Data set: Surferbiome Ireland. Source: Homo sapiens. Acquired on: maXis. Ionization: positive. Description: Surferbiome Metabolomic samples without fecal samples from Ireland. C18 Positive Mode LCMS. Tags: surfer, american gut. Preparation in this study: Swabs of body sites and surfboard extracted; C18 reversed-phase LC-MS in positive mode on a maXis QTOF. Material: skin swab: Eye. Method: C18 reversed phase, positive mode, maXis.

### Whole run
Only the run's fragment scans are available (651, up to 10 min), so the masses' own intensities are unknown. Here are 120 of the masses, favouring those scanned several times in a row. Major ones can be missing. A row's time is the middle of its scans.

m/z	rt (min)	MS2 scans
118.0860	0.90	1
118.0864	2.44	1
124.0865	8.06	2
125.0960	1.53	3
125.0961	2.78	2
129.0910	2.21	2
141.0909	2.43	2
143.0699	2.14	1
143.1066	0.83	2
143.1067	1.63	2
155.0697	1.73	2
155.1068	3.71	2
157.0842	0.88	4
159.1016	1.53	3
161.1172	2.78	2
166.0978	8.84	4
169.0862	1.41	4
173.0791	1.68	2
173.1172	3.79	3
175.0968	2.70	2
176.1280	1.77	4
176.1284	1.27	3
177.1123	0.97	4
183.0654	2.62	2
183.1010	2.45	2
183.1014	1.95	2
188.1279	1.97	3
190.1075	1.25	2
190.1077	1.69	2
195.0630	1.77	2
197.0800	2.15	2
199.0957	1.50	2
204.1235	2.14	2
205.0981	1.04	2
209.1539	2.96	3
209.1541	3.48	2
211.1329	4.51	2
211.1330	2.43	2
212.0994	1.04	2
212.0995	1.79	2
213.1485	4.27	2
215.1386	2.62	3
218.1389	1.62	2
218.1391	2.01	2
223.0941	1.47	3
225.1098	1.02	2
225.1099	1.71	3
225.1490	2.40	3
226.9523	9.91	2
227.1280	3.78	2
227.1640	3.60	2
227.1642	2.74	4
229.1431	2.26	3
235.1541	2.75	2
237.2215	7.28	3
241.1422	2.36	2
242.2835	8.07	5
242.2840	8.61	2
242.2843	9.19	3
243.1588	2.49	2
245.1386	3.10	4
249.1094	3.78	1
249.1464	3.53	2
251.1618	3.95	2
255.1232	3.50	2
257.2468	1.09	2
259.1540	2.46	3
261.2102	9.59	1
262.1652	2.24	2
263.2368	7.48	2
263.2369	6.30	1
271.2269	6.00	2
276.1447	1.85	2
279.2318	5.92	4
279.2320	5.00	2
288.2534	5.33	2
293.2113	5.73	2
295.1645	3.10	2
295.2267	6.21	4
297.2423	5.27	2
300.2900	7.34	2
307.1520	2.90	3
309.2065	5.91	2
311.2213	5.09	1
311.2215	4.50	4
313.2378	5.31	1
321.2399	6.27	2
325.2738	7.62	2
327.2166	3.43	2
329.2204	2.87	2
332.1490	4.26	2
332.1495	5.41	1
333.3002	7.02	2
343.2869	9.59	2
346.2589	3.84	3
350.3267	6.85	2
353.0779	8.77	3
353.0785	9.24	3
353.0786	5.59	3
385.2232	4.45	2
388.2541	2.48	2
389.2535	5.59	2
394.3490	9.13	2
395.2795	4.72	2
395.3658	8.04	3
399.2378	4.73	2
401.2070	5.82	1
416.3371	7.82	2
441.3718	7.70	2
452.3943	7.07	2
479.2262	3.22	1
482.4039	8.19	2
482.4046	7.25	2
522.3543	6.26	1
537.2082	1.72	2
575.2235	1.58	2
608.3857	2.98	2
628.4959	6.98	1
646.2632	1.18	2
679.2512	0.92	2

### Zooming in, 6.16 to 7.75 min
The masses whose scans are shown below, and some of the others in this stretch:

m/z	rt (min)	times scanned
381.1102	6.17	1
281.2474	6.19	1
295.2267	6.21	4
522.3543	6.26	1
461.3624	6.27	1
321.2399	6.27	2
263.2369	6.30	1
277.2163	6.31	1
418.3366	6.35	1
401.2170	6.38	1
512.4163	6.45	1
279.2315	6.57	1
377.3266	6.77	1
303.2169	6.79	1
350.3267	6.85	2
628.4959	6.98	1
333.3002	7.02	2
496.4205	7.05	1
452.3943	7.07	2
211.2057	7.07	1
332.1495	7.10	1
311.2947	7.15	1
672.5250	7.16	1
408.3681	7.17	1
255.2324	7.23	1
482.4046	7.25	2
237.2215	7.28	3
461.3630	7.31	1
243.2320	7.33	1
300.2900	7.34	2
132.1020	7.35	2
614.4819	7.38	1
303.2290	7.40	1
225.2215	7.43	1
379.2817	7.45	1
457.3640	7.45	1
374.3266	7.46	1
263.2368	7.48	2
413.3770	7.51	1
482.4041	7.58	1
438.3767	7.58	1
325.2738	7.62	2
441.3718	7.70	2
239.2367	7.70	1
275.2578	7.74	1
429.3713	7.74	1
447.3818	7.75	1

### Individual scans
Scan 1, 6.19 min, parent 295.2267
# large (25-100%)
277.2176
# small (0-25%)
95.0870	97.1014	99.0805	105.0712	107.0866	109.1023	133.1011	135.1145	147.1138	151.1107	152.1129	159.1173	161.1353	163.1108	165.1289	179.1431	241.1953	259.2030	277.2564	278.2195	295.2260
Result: Composition C18H31O3+; not identified further. A better scan would help confirm this.
Peak formulas, by exact mass: 97.1014 C7H13+; 99.0805 C6H11O+; 133.1011 C10H13+; 151.1107 C10H15O+; 159.1173 C12H15+; 163.1108 C11H15O+; 179.1431 C12H19O+; 241.1953 C18H25+ (3 H2O lost); 277.2176 C18H29O2+ (H2O lost); 295.2260 precursor

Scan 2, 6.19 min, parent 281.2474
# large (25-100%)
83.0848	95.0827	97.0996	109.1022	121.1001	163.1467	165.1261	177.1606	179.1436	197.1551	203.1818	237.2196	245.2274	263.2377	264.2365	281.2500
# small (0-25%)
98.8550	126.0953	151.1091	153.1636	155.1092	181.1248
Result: Composition C18H33O2+; not identified further. A better scan would help confirm this.

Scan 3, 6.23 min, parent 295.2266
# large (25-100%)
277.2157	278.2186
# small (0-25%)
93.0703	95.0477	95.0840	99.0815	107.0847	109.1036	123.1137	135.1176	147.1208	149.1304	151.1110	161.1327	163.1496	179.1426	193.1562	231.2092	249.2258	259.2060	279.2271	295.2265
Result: Composition C18H31O3+; not identified further. A better scan would help confirm this.
Peak formulas, by exact mass: 93.0703 C7H9+; 107.0847 C8H11+; 135.1176 C10H15+; 151.1110 C10H15O+; 161.1327 C12H17+; 179.1426 C12H19O+; 231.2092 C17H27+ (CH2O2 + H2O lost); 259.2060 C18H27O+ (2 H2O lost); 277.2157 C18H29O2+ (H2O lost); 295.2265 precursor

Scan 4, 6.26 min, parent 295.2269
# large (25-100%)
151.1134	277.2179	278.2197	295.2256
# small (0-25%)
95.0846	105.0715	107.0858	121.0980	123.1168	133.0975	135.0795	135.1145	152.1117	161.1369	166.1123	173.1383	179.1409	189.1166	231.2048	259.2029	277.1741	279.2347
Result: Composition C18H31O3+; not identified further. Some main peaks are unassigned, so the spectrum may be mixed.

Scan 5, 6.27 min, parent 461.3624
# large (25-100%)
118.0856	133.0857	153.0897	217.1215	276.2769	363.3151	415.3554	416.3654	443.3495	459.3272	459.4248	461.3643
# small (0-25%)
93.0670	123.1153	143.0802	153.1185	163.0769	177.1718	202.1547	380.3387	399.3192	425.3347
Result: Best ion formula, uncertain: C29H49O4+. Some main peaks are unassigned, so the spectrum may be mixed.

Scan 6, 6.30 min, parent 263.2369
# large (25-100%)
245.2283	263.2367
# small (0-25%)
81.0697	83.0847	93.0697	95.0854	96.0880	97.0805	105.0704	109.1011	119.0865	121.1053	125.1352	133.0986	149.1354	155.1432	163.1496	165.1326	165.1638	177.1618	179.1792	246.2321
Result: Composition C18H31O+; not identified further.

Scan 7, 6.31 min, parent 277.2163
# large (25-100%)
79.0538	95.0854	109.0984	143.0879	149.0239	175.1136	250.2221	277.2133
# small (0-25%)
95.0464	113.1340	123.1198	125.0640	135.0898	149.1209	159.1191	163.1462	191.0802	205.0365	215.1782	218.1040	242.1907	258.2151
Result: Best ion formula, uncertain: C18H29O2+. Some main peaks are unassigned, so the spectrum may be mixed.

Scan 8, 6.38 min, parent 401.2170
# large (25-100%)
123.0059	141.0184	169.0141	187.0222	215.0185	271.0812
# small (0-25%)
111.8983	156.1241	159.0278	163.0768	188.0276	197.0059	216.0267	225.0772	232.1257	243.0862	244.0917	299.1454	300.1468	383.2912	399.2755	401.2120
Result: Best ion formula, uncertain: C20H33O8+. A better scan would help confirm this.
Peak formulas, by exact mass: 141.0184 C6H5O4+; 159.0278 C6H7O5+; 169.0141 C7H5O5+; 215.0185 C8H7O7+; 216.0267 C8H8O7+•; 225.0772 C11H13O5+; 243.0862 C11H15O6+; 271.0812 C12H15O7+

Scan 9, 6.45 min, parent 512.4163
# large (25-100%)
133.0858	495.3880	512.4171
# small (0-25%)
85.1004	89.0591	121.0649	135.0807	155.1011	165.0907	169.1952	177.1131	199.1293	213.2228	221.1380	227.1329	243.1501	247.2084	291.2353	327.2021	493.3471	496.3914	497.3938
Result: Tentatively Dodecylheptaglycol, CCCCCCCCCCCCOCCOCCOCCOCCOCCOCCOCCO or a related isomer (C26H54O8, [M+NH4]+). Class: Organooxygen compounds.
Peak formulas, by exact mass: 85.1004 C6H13+; 89.0591 C4H9O2+; 121.0649 C8H9O+; 133.0858 C6H13O3+; 135.0807 C9H11O+; 165.0907 C10H13O2+; 169.1952 C12H25+; 177.1131 C8H17O4+; 221.1380 C10H21O5+; 327.2021 C14H31O8+; 495.3880 C26H55O8+ (NH3 lost); 512.4171 precursor

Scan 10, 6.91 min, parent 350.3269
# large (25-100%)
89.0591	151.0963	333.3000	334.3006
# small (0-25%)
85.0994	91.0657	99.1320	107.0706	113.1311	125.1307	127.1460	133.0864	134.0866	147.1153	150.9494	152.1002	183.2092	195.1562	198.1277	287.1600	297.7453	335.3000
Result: Tentatively 2-[2-(2-tridecoxyethoxy)ethoxy]ethanol, CCCCCCCCCCCCCOCCOCCOCCO or a related isomer (C19H40O4, [M+NH4]+). A better scan would help confirm this.
Peak formulas, by exact mass: 107.0706 C4H11O3+; 151.0963 C6H15O4+; 333.3000 C19H41O4+ (NH3 lost)

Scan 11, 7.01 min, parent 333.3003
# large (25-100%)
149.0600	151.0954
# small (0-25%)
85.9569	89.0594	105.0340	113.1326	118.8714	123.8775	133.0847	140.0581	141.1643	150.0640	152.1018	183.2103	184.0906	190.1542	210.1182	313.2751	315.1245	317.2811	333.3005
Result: Composition C19H41O4+; not identified further. A better scan would help confirm this.

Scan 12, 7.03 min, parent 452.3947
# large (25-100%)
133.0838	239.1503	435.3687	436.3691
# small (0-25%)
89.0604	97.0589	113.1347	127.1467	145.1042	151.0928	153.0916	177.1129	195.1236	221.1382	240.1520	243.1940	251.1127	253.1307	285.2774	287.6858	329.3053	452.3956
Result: Best ion formula, uncertain: C24H54NO6+. A better scan would help confirm this.
Peak formulas, by exact mass: 153.0916 C9H13O2+; 195.1236 C8H19O5+; 239.1503 C10H23O6+; 243.1940 C14H27O3+; 435.3687 C24H51O6+ (NH3 lost); 452.3956 precursor
Possible structures for C24H50O6 [M+NH4]+ (probability): CCCCCCCCCCCCCCOCCOCCOCCOCCOCCO, p=28%; not listed, p=72%

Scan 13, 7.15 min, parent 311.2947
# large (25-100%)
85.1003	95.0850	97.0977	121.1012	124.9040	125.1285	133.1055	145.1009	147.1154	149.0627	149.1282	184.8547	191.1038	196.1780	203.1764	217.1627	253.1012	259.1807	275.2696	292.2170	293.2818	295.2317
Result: Composition C20H39O2+; not identified further. Some main peaks are unassigned, so the spectrum may be mixed.

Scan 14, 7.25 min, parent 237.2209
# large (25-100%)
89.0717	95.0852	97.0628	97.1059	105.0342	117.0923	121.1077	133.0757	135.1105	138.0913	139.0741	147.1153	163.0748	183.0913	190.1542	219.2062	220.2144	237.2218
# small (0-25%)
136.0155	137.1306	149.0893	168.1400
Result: Composition C16H29O+; not identified further. A better scan would help confirm this. Some main peaks are unassigned, so the spectrum may be mixed.

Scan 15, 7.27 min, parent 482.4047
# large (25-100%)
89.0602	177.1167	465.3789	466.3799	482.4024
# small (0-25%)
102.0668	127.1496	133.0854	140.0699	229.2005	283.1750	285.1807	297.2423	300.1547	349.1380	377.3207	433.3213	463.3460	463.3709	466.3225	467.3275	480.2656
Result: Best ion formula, uncertain: C25H56NO7+. The call may need more than this one scan.

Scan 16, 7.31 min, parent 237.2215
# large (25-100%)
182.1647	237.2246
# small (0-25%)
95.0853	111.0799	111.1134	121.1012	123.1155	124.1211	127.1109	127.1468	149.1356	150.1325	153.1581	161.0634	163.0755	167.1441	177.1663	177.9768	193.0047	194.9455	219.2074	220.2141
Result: Low-mass fragments fit 167.1441 C11H19O+, 121.1012 C9H13+, 95.0853 C7H11+.

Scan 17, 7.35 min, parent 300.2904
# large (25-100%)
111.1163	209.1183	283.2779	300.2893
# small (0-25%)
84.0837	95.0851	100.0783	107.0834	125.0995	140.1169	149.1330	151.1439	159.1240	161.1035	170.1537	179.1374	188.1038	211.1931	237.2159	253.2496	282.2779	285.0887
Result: Composition C18H38NO2+; not identified further. Some main peaks are unassigned, so the spectrum may be mixed.

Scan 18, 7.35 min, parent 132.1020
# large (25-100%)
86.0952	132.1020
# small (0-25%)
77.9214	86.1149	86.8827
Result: Composition C6H14NO2+; not identified further. A better scan would help confirm this.

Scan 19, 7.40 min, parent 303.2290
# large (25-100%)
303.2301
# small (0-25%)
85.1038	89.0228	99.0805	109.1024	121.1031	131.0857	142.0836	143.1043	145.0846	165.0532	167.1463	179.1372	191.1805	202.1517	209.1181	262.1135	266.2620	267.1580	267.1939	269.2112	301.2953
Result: Composition C18H32NaO2+; not identified further. Another ion of the same compound would help confirm this.

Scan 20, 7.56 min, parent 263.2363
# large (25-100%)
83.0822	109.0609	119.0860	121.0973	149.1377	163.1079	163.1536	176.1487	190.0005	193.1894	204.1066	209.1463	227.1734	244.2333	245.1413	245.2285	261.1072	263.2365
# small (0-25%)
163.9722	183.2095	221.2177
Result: Composition C18H31O+; not identified further. A better scan would help confirm this. Some main peaks are unassigned, so the spectrum may be mixed.

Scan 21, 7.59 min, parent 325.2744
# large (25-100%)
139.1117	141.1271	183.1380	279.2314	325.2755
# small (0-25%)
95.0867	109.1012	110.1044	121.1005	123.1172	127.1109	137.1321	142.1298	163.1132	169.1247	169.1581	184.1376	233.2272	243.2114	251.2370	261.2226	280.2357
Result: Ion C20H37O3+, likely [M+H]+ of C20H36O3; structure open.
Peak formulas, by exact mass: 109.1012 C8H13+; 121.1005 C9H13+; 123.1172 C9H15+; 127.1109 C8H15O+; 137.1321 C10H17+; 139.1117 C9H15O+; 141.1271 C9H17O+; 169.1581 C11H21O+; 183.1380 C11H19O2+; 233.2272 C17H29+ (C3H8O3 lost); 243.2114 C18H27+; 251.2370 C17H31O+ (C3H6O2 lost); 261.2226 C18H29O+; 279.2314 C18H31O2+ (C2H6O lost); 325.2755 precursor

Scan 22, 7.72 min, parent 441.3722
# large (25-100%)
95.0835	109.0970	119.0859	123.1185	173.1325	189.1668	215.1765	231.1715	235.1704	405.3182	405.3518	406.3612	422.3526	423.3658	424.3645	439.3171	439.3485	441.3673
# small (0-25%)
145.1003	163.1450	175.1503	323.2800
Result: Mass differences fit 2 H2O to 405.3518. Low-mass fragments fit 173.1325 C13H17+, 119.0859 C9H11+.

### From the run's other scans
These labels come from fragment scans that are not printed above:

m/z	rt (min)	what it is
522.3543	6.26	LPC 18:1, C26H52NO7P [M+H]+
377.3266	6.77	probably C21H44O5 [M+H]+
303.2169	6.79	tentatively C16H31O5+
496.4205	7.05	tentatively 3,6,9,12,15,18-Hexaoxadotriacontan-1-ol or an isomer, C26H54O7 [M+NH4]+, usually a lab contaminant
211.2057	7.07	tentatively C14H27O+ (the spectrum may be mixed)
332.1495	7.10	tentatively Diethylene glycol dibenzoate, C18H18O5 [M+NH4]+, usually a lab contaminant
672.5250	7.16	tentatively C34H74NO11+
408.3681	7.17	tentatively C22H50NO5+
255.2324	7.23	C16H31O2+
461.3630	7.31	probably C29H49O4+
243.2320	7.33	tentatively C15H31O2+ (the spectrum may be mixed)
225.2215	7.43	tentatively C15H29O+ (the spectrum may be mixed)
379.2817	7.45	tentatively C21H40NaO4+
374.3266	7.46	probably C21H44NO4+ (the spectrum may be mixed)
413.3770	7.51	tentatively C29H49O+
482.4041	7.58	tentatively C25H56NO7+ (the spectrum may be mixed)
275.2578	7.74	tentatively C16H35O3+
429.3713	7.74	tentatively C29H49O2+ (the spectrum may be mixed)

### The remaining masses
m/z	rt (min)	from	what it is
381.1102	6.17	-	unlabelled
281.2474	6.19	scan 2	probably C18H33O2+
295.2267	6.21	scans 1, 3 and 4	probably C18H31O3+
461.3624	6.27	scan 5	tentatively C29H49O4+ (the spectrum may be mixed)
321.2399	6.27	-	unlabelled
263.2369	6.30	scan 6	probably C18H31O+
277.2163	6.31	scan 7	tentatively C18H29O2+ (the spectrum may be mixed)
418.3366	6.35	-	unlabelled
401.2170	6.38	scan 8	tentatively C20H33O8+
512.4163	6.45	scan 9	tentatively Dodecylheptaglycol or an isomer, C26H54O8 [M+NH4]+, usually a lab contaminant
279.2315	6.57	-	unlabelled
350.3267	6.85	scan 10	tentatively 2-[2-(2-tridecoxyethoxy)ethoxy]ethanol or an isomer, C19H40O4 [M+NH4]+, usually a lab contaminant
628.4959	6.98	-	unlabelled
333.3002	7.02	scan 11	probably C19H41O4+
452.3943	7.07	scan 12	tentatively C24H54NO6+
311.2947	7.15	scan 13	probably C20H39O2+ (the spectrum may be mixed)
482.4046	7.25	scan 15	tentatively C25H56NO7+
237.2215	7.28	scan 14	probably C16H29O+ (the spectrum may be mixed)
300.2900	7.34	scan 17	probably C18H38NO2+ (the spectrum may be mixed)
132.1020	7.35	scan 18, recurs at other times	probably C6H14NO2+ (perhaps background, or a peak's tail)
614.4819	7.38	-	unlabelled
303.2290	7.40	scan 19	probably C18H32NaO2+
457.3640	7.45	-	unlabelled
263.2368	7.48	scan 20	probably C18H31O+ (the spectrum may be mixed)
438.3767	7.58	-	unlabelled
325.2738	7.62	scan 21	probably C20H36O3 [M+H]+
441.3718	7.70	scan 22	unlabelled
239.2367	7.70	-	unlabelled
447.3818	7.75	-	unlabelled